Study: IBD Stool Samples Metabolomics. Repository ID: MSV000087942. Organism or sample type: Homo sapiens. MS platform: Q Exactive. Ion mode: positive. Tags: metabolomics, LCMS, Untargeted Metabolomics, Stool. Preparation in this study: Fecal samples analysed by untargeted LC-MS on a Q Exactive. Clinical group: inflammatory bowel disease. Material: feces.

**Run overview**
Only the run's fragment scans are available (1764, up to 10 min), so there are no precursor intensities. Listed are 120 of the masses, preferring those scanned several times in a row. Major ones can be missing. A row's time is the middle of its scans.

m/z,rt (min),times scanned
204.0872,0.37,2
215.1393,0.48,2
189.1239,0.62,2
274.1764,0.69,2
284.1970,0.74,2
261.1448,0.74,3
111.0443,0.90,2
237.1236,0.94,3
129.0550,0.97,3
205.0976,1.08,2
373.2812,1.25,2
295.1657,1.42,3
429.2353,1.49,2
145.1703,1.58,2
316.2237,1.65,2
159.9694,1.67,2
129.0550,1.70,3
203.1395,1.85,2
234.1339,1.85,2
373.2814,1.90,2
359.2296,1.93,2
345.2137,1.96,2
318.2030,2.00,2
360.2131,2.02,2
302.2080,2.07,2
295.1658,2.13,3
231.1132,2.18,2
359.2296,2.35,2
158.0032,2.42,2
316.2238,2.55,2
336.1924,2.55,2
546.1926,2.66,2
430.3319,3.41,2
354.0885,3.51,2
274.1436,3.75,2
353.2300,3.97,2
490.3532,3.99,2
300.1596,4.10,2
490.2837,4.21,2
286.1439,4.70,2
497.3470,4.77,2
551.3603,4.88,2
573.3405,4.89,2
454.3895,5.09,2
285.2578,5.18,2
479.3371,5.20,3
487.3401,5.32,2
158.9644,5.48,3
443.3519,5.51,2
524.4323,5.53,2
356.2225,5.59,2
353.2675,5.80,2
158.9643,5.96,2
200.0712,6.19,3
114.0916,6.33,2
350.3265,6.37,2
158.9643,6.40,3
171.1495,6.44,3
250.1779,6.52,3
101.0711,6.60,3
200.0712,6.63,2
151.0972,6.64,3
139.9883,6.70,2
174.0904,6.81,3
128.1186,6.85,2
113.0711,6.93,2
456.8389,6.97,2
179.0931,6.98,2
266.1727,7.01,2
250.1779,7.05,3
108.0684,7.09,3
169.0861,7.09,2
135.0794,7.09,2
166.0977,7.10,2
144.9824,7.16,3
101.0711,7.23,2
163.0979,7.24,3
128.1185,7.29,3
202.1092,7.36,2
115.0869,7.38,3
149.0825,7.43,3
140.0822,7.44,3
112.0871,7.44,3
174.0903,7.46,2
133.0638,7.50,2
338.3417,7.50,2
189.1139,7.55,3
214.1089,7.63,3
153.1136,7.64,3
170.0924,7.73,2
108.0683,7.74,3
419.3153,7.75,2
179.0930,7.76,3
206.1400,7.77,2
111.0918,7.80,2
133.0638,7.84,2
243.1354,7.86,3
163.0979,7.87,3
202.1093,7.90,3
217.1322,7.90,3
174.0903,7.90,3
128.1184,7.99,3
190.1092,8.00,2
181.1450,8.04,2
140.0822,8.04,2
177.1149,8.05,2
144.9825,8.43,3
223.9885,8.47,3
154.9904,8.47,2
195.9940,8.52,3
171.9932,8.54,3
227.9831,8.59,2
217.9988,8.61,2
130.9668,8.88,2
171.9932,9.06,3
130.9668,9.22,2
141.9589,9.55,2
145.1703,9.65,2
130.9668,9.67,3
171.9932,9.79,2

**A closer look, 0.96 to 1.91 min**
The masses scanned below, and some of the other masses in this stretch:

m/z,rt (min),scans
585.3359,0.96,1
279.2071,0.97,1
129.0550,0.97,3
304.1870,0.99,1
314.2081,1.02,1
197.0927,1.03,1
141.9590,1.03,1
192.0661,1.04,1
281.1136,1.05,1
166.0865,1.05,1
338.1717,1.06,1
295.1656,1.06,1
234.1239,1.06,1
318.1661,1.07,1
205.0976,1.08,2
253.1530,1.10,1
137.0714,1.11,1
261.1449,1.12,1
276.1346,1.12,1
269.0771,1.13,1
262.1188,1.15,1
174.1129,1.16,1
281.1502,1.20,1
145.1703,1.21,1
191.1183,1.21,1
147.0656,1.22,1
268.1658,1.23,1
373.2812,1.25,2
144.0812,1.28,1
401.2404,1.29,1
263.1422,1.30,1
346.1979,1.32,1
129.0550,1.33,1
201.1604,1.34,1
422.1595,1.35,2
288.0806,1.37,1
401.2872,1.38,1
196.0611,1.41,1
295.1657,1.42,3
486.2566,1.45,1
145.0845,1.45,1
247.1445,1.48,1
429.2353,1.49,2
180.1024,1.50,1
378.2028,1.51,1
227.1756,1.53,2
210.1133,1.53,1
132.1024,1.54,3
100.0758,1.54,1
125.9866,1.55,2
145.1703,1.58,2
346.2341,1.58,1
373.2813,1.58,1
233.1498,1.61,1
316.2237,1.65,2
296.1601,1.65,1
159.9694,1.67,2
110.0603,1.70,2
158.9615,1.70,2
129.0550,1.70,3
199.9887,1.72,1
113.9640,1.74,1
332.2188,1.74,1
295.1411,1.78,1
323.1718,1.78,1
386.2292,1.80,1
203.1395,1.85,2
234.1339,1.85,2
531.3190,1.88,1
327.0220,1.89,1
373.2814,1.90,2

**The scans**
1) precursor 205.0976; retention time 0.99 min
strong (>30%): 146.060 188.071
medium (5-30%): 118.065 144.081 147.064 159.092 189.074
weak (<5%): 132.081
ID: Neutral formula C11H12N2O2 ([M+H]+); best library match Tryptophan, SMILES NC(Cc1c[nH]c2ccccc12)C(=O)O. Alternative with the same formula: O=C(O)CNCc1c[nH]c2ccccc12. (Organoheterocyclic compounds / Indoles and derivatives).
Annotated peaks: m/z 118.065 C8H8N+ (loss of C3H5NO2); m/z 132.081 C9H10N+ (loss of C2H3NO2); m/z 144.081 C10H10N+ (loss of CH3NO2); m/z 146.060 C9H8NO+ (loss of C2H5NO); m/z 159.092 C10H11N2+ (loss of CH2O2); m/z 188.071 C11H10NO2+ (loss of NH3)

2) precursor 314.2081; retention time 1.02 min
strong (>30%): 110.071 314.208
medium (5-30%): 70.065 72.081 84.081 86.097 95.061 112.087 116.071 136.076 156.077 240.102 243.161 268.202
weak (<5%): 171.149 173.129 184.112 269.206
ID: The ion is C15H28N3O4+. Confidence 1.00.
Annotated peaks: m/z 70.065 C4H8N+; m/z 72.081 C4H10N+; m/z 84.081 C5H10N+; m/z 86.097 C5H12N+; m/z 95.061 C5H7N2+; m/z 110.071 C5H8N3+; m/z 112.087 C5H10N3+; m/z 116.071 C5H10NO2+; m/z 136.076 C8H10NO+; m/z 156.077 C6H10N3O2+; m/z 171.149 C9H19N2O+; m/z 173.129 C8H17N2O2+; m/z 184.112 C13H14N+; m/z 268.202 C14H26N3O2+ (loss of CH2O2); m/z 314.208 C15H28N3O4+ precursor

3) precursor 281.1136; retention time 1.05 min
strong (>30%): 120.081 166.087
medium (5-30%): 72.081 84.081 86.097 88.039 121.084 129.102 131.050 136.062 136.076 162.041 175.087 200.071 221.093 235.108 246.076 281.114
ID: Formula C13H16N2O5, ion [M+H]+. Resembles Asp-Phe (OC(=O)C(Cc1ccccc1)N=C(O)C(N)CC(=O)O) but not peak for peak; possibly an isomer. Compound class: Organic acids and derivatives > Carboxylic acids and derivatives.
Annotated peaks: m/z 88.039 C3H6NO2+; m/z 120.081 C8H10N+; m/z 131.050 C9H7O+; m/z 166.087 C9H12NO2+; m/z 175.087 C10H11N2O+; m/z 200.071 C12H10NO2+; m/z 221.093 C11H13N2O3+ (loss of C2H4O2); m/z 235.108 C12H15N2O3+ (loss of CH2O2); m/z 246.076 C13H12NO4+ (loss of H2O + NH3); m/z 281.114 C13H17N2O5+ precursor

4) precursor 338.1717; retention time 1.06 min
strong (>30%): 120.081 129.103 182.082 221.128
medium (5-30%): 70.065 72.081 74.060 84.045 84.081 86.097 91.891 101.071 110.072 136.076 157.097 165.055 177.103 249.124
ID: Ion C16H24N3O5+, likely [M+H]+ of C16H23N3O5; structure open. Confidence 0.96.
Annotated peaks: m/z 70.065 C4H8N+; m/z 72.081 C4H10N+; m/z 74.060 C3H8NO+; m/z 84.045 C4H6NO+; m/z 84.081 C5H10N+; m/z 86.097 C5H12N+; m/z 101.071 C4H9N2O+; m/z 110.072 C5H8N3+; m/z 120.081 C8H10N+; m/z 129.103 C6H13N2O+; m/z 136.076 C8H10NO+; m/z 157.097 C7H13N2O2+; m/z 165.055 C9H9O3+; m/z 177.103 C10H13N2O+; m/z 182.082 C9H12NO3+; m/z 221.128 C12H17N2O2+; m/z 249.124 C13H17N2O3+ (loss of C3H7NO2)
Structure candidates for C16H23N3O5 [M+H]+, most likely first: Gly-Val-Tyr, CC(C)C(NC(=O)CN)C(=O)NC(Cc1ccc(O)cc1)C(=O)O (19%); Val-Gly-Tyr, CC(C)C(N)C(=O)NCC(=O)NC(Cc1ccc(O)cc1)C(=O)O (4%); none of these (77%)

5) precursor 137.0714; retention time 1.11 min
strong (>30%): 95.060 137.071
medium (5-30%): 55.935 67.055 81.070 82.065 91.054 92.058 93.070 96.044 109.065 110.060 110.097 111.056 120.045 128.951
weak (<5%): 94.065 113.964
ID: The ion is C7H9N2O+. Confidence 0.91.
Annotated peaks: m/z 67.055 C5H7+ (loss of C2H2N2O); m/z 81.070 C6H9+ (loss of CN2O); m/z 82.065 C5H8N+ (loss of C2HNO); m/z 94.065 C6H8N+ (loss of HNCO); m/z 95.060 C5H7N2+ (loss of C2H2O); m/z 96.044 C5H6NO+ (loss of C2H3N); m/z 110.060 C6H8NO+ (loss of HCN); m/z 111.056 C5H7N2O+ (loss of C2H2); m/z 120.045 C7H6NO+ (loss of NH3); m/z 137.071 C7H9N2O+ precursor

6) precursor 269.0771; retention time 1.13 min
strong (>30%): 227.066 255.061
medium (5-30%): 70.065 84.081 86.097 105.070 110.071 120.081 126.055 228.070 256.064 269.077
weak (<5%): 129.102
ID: Losses from the precursor: C2H2O to 227.066. Formula candidates: C11H13N2O6+ 0.56. If right, neutral C11H12N2O6, [M+H]+. Under C11H13N2O6+: assigned ions: 255.061 C10H11N2O6+, 227.066 C9H11N2O5+, 126.055 C6H8NO2+, 120.081 C8H10N+, 105.070 C8H9+, 84.081 C5H10N+, 70.065 C4H8N+.

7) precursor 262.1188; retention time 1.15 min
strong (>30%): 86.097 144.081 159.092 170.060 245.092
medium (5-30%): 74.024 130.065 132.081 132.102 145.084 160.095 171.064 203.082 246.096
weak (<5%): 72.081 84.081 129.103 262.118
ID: C13H15N3O3, [M+H]+: Trp-gly or an isomer (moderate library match). NC(Cc1c[nH]c2ccccc12)C(=O)NCC(=O)O. Compound class: Carboxylic acids and derivatives.
Annotated peaks: m/z 74.024 C2H4NO2+; m/z 130.065 C9H8N+; m/z 132.081 C9H10N+; m/z 144.081 C10H10N+; m/z 159.092 C10H11N2+; m/z 170.060 C11H8NO+ (loss of C2H8N2O2); m/z 203.082 C11H11N2O2+ (loss of C2H5NO); m/z 245.092 C13H13N2O3+ (loss of NH3); m/z 262.118 C13H16N3O3+ precursor

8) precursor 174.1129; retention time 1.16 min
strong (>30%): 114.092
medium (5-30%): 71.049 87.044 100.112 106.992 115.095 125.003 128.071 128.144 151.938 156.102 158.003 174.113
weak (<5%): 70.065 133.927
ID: The ion is C8H16NO3+. May be an in-source fragment. Confidence 0.96.
Annotated peaks: m/z 70.065 C4H8N+; m/z 71.049 C4H7O+; m/z 87.044 C4H7O2+ (loss of C4H9NO); m/z 100.112 C6H14N+ (loss of C2H2O3); m/z 114.092 C6H12NO+ (loss of C2H4O2); m/z 128.071 C6H10NO2+ (loss of C2H6O); m/z 156.102 C8H14NO2+ (loss of H2O); m/z 174.113 C8H16NO3+ precursor

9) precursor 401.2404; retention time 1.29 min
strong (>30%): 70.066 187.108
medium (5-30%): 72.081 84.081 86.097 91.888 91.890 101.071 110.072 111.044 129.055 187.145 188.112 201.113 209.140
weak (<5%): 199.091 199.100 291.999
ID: Ion C18H33N4O6+, likely [M+H]+ of C18H32N4O6; structure open. Confidence 0.96. Likely class: Polypeptides.
Annotated peaks: m/z 70.066 C4H8N+; m/z 72.081 C4H10N+; m/z 84.081 C5H10N+; m/z 86.097 C5H12N+; m/z 101.071 C4H9N2O+; m/z 110.072 C5H8N3+; m/z 111.044 C6H7O2+; m/z 129.055 C6H9O3+; m/z 187.108 C8H15N2O3+; m/z 187.145 C9H19N2O2+; m/z 209.140 C10H17N4O+
Structure candidates for C18H32N4O6 [M+H]+, most likely first: CCC(C)C(NC(=O)C(N)C(C)O)C(=O)N1CCCC1C(=O)NC(C)C(=O)O (in silico) (8%); CC(C)CC(NC(=O)C(N)C(C)O)C(=O)N1CCCC1C(=O)NC(C)C(=O)O (in silico) (6%); none of these (86%)

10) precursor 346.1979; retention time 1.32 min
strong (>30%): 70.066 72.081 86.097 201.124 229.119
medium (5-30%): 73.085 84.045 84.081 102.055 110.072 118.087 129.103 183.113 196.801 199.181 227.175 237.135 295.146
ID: Ion C15H28N3O6+, likely [M+H]+ of C15H27N3O6; structure open. Confidence 0.96.
Annotated peaks: m/z 70.066 C4H8N+; m/z 72.081 C4H10N+; m/z 84.045 C4H6NO+; m/z 84.081 C5H10N+; m/z 86.097 C5H12N+; m/z 102.055 C4H8NO2+; m/z 110.072 C5H8N3+; m/z 118.087 C5H12NO2+; m/z 129.103 C6H13N2O+; m/z 183.113 C9H15N2O2+; m/z 199.181 C11H23N2O+; m/z 201.124 C9H17N2O3+; m/z 227.175 C12H23N2O2+; m/z 229.119 C10H17N2O4+

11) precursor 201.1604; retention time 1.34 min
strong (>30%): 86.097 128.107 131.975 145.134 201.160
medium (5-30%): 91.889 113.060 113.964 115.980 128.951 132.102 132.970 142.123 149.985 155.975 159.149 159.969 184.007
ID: Ion C10H21N2O2+, likely [M+H]+ of C10H20N2O2; structure open. Confidence 0.93. Likely class: Carboxylic acids and derivatives.
Annotated peaks: m/z 86.097 C5H12N+; m/z 113.060 C6H9O2+ (loss of C4H12N2); m/z 128.107 C7H14NO+ (loss of C3H7NO); m/z 132.102 C6H14NO2+ (loss of C4H7N); m/z 142.123 C8H16NO+ (loss of C2H5NO); m/z 145.134 C7H17N2O+ (loss of C3H4O); m/z 159.149 C8H19N2O+ (loss of C2H2O); m/z 201.160 C10H21N2O2+ precursor
Structure candidates for C10H20N2O2 [M+H]+, most likely first: CCC(=O)NCCCCCNC(C)=O (in silico) (15%); none of these (85%)

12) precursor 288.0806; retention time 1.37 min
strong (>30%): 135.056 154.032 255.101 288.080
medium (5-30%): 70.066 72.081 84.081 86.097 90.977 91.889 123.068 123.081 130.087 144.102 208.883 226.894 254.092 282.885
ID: Tentatively Cc1c(CSc2nc3ccc(O)cc3[nH]2)[nH]ccc1=O or a related isomer (C14H13N3O2S, [M+H]+). Confidence 0.51. Likely class: Benzimidazoles.
Annotated peaks: m/z 70.066 C4H8N+; m/z 123.068 C7H9NO+•; m/z 123.081 C8H11O+; m/z 135.056 C7H7N2O+; m/z 154.032 C7H8NOS+; m/z 254.092 C14H12N3O2+ (loss of H2S); m/z 255.101 C14H13N3O2+•; m/z 288.080 C14H14N3O2S+ precursor
Structure candidates for C14H13N3O2S [M+H]+, most likely first: Cc1c(CSc2nc3ccc(O)cc3[nH]2)[nH]ccc1=O (43%); Cc1c(O)ccnc1CSc1nc2c(O)cccc2[nH]1 (in silico) (7%); none of these (50%)

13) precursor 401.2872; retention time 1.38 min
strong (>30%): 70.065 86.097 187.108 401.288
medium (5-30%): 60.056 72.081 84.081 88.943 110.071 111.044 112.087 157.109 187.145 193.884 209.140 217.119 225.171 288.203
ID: Ion C18H37N6O4+, likely [M+H]+ of C18H36N6O4; structure open. Confidence 0.95. Likely class: Polypeptides.
Annotated peaks: m/z 70.065 C4H8N+; m/z 72.081 C4H10N+; m/z 84.081 C5H10N+; m/z 86.097 C5H12N+; m/z 110.071 C5H8N3+; m/z 111.044 C6H7O2+; m/z 112.087 C5H10N3+; m/z 157.109 C6H13N4O+; m/z 187.108 C8H15N2O3+; m/z 187.145 C9H19N2O2+; m/z 209.140 C10H17N4O+; m/z 217.119 C9H17N2O4+; m/z 225.171 C11H21N4O+; m/z 288.203 C12H26N5O3+; m/z 401.288 C18H37N6O4+ precursor

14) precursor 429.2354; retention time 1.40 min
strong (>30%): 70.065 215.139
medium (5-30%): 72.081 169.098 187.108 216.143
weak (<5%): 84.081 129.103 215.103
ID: Ion C19H33N4O7+, likely [M+H]+ of C19H32N4O7; structure open. Confidence 0.99. Likely class: Polypeptides.
Annotated peaks: m/z 70.065 C4H8N+; m/z 72.081 C4H10N+; m/z 84.081 C5H10N+; m/z 129.103 C6H13N2O+; m/z 169.098 C8H13N2O2+; m/z 187.108 C8H15N2O3+; m/z 215.103 C9H15N2O4+; m/z 215.139 C10H19N2O3+
Structure candidates for C19H32N4O7 [M+H]+, most likely first: CC(C)C(N)C(=O)NC(CC(=O)O)C(=O)N1CCCC1C(=O)NC(C(=O)O)C(C)C (in silico) (22%); none of these (78%)

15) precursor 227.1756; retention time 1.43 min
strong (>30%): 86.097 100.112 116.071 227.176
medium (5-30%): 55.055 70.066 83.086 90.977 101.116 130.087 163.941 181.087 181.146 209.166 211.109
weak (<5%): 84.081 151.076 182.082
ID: The ion is C12H23N2O2+. Confidence 0.94.
Annotated peaks: m/z 55.055 C4H7+; m/z 70.066 C4H8N+; m/z 83.086 C6H11+; m/z 84.081 C5H10N+; m/z 86.097 C5H12N+; m/z 100.112 C6H14N+; m/z 116.071 C5H10NO2+; m/z 130.087 C6H12NO2+ (loss of C6H11N); m/z 209.166 C12H21N2O+ (loss of H2O); m/z 227.176 C12H23N2O2+ precursor

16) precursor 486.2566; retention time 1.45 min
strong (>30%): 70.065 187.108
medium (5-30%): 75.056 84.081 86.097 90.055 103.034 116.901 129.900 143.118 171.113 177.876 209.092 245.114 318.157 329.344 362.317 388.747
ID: Ion C21H36N5O8+, likely [M+H]+ of C21H35N5O8; structure open. Confidence 0.94.
Annotated peaks: m/z 70.065 C4H8N+; m/z 75.056 C2H7N2O+; m/z 84.081 C5H10N+; m/z 86.097 C5H12N+; m/z 90.055 C3H8NO2+; m/z 143.118 C7H15N2O+; m/z 171.113 C8H15N2O2+; m/z 187.108 C8H15N2O3+; m/z 209.092 C10H13N2O3+; m/z 245.114 C10H17N2O5+

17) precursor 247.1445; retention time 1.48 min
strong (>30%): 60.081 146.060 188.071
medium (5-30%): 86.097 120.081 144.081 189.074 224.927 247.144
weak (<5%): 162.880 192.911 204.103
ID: Level 3: C14H18N2O2 | [M+H]+ | Hypaphorine or isomer | C[N+](C)(C)C(Cc1c[nH]c2ccccc12)C(=O)[O-]. (Carboxylic acids and derivatives).
Annotated peaks: m/z 60.081 C3H10N+; m/z 144.081 C10H10N+; m/z 146.060 C9H8NO+; m/z 188.071 C11H10NO2+ (loss of C3H9N); m/z 247.144 C14H19N2O2+ precursor

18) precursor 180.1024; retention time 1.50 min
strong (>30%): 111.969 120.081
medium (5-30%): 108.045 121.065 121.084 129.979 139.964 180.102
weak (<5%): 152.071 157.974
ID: Best structure, with high confidence: Methyl l-phenylalaninate, COC(=O)C(N)Cc1ccccc1 (C10H13NO2, [M+H]+). Confidence 0.92. Likely class: Carboxylic acids and derivatives.
Annotated peaks: m/z 108.045 C6H6NO+ (loss of C4H8O); m/z 120.081 C8H10N+ phenylalanine immonium; m/z 121.065 C8H9O+ (loss of C2H5NO); m/z 152.071 C8H10NO2+ (loss of C2H4); m/z 180.102 C10H14NO2+ precursor
Structure candidates for C10H13NO2 [M+H]+, most likely first: Methyl l-phenylalaninate, COC(=O)C(N)Cc1ccccc1 (92%); none of these (8%)

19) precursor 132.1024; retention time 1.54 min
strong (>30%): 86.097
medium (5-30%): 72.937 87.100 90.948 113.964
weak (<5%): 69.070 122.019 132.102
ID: Ion C6H14NO2+, likely [M+H]+ of C6H13NO2; structure open. Confidence 0.99. Likely class: Carboxylic acids and derivatives.
Annotated peaks: m/z 69.070 C5H9+ (loss of CH5NO2); m/z 86.097 C5H12N+ (loss of CH2O2); m/z 132.102 C6H14NO2+ precursor
Structure candidates for C6H13NO2 [M+H]+, most likely first: Leucine, CC(C)CC(N)C(=O)O (29%); Isoleucine, CCC(C)C(N)C(=O)O (12%); Norleucine, CCCCC(N)C(=O)O (5%); none of these (54%)

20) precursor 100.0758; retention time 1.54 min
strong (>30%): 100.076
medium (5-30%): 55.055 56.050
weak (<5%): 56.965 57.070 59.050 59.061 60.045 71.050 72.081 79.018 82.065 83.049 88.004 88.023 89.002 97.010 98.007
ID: The ion is C5H10NO+. Confidence 1.00.
Annotated peaks: m/z 55.055 C4H7+ (loss of CH3NO); m/z 56.050 C3H6N+ (loss of C2H4O); m/z 57.070 C4H9+ (loss of HNCO); m/z 59.050 C3H7O+ (loss of C2H3N); m/z 60.045 C2H6NO+ (loss of C3H4); m/z 71.050 C4H7O+ (loss of CH3N); m/z 72.081 C4H10N+ (loss of CO); m/z 82.065 C5H8N+ (loss of H2O); m/z 83.049 C5H7O+ (loss of NH3); m/z 100.076 C5H10NO+ precursor

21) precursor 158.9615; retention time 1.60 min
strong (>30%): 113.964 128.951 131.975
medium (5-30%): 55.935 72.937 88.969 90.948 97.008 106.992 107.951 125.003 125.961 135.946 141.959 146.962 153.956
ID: Reads as salt cluster ion. Confidence 0.80.

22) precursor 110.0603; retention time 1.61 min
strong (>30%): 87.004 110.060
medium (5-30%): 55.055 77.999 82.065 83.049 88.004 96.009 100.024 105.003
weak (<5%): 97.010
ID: Ion formula probably C6H8NO+. A better scan would help confirm this. Much of the strong signal is not assigned to this ion.

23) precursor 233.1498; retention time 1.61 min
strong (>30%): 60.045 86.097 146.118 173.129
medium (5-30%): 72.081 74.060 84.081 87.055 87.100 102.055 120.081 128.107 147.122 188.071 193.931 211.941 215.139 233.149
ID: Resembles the [M+H]+ spectrum of Ser-Ile (CCC(C)C(NC(=O)C(N)CO)C(=O)O, m/z 219.1339); the precursor differs by +CH2. Formula C10H20N2O4, [M+H]+. Suggests one more CH2 (methylated form or homolog). Treat the relationship as a lead only.
Annotated peaks: m/z 60.045 C2H6NO+; m/z 72.081 C4H10N+; m/z 74.060 C3H8NO+; m/z 84.081 C5H10N+; m/z 86.097 C5H12N+; m/z 87.055 C3H7N2O+; m/z 102.055 C4H8NO2+; m/z 128.107 C7H14NO+; m/z 146.118 C7H16NO2+ (loss of C3H5NO2); m/z 173.129 C8H17N2O2+ (loss of C2H4O2); m/z 215.139 C10H19N2O3+ (loss of H2O); m/z 233.149 C10H21N2O4+ precursor

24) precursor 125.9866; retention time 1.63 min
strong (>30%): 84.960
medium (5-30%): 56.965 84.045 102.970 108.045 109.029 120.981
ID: Likely calcium adduct ion: CaC3H4NO2+. Confidence 0.65.

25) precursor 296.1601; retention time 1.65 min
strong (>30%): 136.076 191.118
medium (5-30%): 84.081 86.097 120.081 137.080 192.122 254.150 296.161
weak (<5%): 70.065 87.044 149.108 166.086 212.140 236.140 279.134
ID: Ion formula probably C14H22N3O4+. Confidence 0.66.
Annotated peaks: m/z 70.065 C4H8N+; m/z 84.081 C5H10N+; m/z 86.097 C5H12N+; m/z 87.044 C4H7O2+; m/z 120.081 C8H10N+; m/z 136.076 C8H10NO+; m/z 149.108 C9H13N2+; m/z 166.086 C9H12NO2+; m/z 191.118 C11H15N2O+; m/z 212.140 C10H18N3O2+ (loss of C4H4O2); m/z 236.140 C12H18N3O2+ (loss of C2H4O2); m/z 254.150 C12H20N3O3+ (loss of C2H2O); m/z 279.134 C14H19N2O4+ (loss of NH3); m/z 296.161 C14H22N3O4+ precursor
Structure candidates for C14H18N2O4 [M+NH4]+, most likely first: 2-(2-acetamidopropanoylamino)-3-phenylpropanoic acid, CC(=O)NC(C)C(=O)NC(Cc1ccccc1)C(=O)O (15%); none of these (85%)

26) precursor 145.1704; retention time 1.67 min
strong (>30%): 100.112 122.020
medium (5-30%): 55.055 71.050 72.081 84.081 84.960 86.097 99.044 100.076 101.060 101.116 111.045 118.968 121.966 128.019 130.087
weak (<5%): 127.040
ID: Ion C8H21N2+, likely [M+H]+ of C8H20N2; structure open. Confidence 0.92. Likely class: Organonitrogen compounds.
Annotated peaks: m/z 55.055 C4H7+; m/z 72.081 C4H10N+ (loss of C4H11N); m/z 86.097 C5H12N+ (loss of C3H9N); m/z 100.112 C6H14N+ (loss of C2H7N)

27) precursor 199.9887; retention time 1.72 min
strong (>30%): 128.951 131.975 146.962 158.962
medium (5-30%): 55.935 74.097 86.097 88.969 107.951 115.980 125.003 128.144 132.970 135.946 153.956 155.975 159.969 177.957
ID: Reads as inorganic or metal-containing ion. Confidence 0.80.

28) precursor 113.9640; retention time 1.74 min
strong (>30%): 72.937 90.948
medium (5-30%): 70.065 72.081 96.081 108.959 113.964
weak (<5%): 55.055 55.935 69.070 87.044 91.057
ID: Likely iron adduct ion: FeC2H4NO+. Confidence 0.97.

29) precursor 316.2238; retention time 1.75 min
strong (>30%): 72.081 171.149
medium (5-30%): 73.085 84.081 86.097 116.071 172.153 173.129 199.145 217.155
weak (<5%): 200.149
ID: Likely CC(C)C(N)C(=O)NC(C(=O)NC(C(=O)O)C(C)C)C(C)C or a close isomer (C15H29N3O4, [M+H]+). Confidence 0.71. Likely class: Polypeptides.
Annotated peaks: m/z 72.081 C4H10N+; m/z 84.081 C5H10N+; m/z 86.097 C5H12N+; m/z 116.071 C5H10NO2+; m/z 171.149 C9H19N2O+; m/z 173.129 C8H17N2O2+; m/z 199.145 C10H19N2O2+; m/z 217.155 C10H21N2O3+ (loss of C5H9NO)

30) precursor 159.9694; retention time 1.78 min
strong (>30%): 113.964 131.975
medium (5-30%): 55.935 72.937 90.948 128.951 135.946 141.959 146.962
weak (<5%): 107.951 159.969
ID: Reads as inorganic or metal-containing ion. Confidence 0.80.

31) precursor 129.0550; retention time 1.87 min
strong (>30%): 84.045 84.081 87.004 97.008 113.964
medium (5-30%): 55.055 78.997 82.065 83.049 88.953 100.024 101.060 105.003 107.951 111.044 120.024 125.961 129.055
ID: Losses from the precursor: H2O to 111.044, CO to 101.060, CH2O2 to 83.049, C2H2O3 to 55.055. Fragments with one fitting formula: 111.044 C6H7O2+, 101.060 C5H9O2+, 84.045 C4H6NO+, 83.049 C5H7O+, 55.055 C4H7+. Commonly read as 84.045 (glutamate or glutamine fragment), though other structures fit.

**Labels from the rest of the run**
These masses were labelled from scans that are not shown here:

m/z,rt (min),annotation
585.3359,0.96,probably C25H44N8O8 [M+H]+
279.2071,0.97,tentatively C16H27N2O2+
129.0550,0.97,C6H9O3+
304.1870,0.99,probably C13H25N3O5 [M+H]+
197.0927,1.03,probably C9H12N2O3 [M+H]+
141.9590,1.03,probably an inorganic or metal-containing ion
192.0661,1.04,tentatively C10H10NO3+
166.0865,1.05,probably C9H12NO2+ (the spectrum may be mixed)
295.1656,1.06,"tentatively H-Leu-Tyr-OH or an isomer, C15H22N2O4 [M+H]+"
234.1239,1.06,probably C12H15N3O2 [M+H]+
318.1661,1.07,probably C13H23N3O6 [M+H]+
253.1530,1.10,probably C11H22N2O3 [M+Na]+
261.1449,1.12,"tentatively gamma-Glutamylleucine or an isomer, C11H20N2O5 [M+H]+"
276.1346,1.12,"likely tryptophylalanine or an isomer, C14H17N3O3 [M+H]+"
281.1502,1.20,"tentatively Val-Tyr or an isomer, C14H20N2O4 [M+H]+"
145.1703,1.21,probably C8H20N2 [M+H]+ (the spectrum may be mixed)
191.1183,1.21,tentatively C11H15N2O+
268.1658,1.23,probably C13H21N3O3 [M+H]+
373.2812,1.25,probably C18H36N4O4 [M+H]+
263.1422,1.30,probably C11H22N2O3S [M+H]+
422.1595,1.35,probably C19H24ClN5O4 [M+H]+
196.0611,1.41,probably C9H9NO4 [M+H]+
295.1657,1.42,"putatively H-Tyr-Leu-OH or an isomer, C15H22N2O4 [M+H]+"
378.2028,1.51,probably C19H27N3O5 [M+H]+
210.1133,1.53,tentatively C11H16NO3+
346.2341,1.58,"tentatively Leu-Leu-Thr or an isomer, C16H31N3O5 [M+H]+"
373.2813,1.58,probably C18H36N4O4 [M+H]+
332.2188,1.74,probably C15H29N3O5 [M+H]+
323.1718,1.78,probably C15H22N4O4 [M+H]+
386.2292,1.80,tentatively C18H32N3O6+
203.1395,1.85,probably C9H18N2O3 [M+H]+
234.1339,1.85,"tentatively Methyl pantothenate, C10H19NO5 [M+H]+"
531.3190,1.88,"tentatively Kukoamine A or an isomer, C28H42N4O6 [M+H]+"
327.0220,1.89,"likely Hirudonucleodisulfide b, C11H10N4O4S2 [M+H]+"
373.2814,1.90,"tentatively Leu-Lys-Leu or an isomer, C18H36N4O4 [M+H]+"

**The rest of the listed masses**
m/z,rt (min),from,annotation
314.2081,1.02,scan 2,C15H28N3O4+
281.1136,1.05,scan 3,"tentatively Asp-Phe or an isomer, C13H16N2O5 [M+H]+"
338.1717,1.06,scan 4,probably C16H23N3O5 [M+H]+
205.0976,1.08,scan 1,"putatively Tryptophan or an isomer, C11H12N2O2 [M+H]+"
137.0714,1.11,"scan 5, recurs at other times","C7H9N2O+ (perhaps background, or a peak's tail)"
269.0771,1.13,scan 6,unknown
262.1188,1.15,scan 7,"tentatively Trp-gly or an isomer, C13H15N3O3 [M+H]+"
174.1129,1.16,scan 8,C8H16NO3+
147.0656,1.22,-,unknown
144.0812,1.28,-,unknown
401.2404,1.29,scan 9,probably C18H32N4O6 [M+H]+
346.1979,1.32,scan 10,probably C15H27N3O6 [M+H]+
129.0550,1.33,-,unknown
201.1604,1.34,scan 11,probably C10H20N2O2 [M+H]+
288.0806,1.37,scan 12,"tentatively Cc1c(CSc2nc3ccc(O)cc3[nH]2)[nH]ccc1=O or an isomer, C14H13N3O2S [M+H]+"
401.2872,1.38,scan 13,probably C18H36N6O4 [M+H]+
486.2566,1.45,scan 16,probably C21H35N5O8 [M+H]+
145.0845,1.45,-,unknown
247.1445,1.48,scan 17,"tentatively Hypaphorine or an isomer, C14H18N2O2 [M+H]+"
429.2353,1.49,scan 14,probably C19H32N4O7 [M+H]+
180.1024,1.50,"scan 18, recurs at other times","Methyl l-phenylalaninate, C10H13NO2 [M+H]+ (perhaps background, or a peak's tail)"
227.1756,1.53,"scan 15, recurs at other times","C12H23N2O2+ (perhaps background, or a peak's tail)"
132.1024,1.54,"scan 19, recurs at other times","probably C6H13NO2 [M+H]+ (perhaps background, or a peak's tail)"
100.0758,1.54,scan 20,C5H10NO+
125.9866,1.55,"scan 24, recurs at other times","probably a calcium adduct ion (perhaps background, or a peak's tail)"
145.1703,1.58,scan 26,probably C8H20N2 [M+H]+
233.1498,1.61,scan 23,probably C10H20N2O4 [M+H]+
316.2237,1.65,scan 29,"likely CC(C)C(N)C(=O)NC(C(=O)NC(C(=O)O)C(C)C)C(C)C or an isomer, C15H29N3O4 [M+H]+"
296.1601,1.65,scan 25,tentatively C14H22N3O4+
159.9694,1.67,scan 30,probably an inorganic or metal-containing ion
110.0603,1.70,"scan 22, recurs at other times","tentatively C6H8NO+ (the spectrum may be mixed) (perhaps background, or a peak's tail)"
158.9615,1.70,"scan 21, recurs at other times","probably a salt cluster ion (perhaps background, or a peak's tail)"
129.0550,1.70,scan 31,unknown
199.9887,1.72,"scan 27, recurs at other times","probably an inorganic or metal-containing ion (perhaps background, or a peak's tail)"
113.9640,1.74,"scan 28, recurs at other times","probably an iron adduct ion (perhaps background, or a peak's tail)"
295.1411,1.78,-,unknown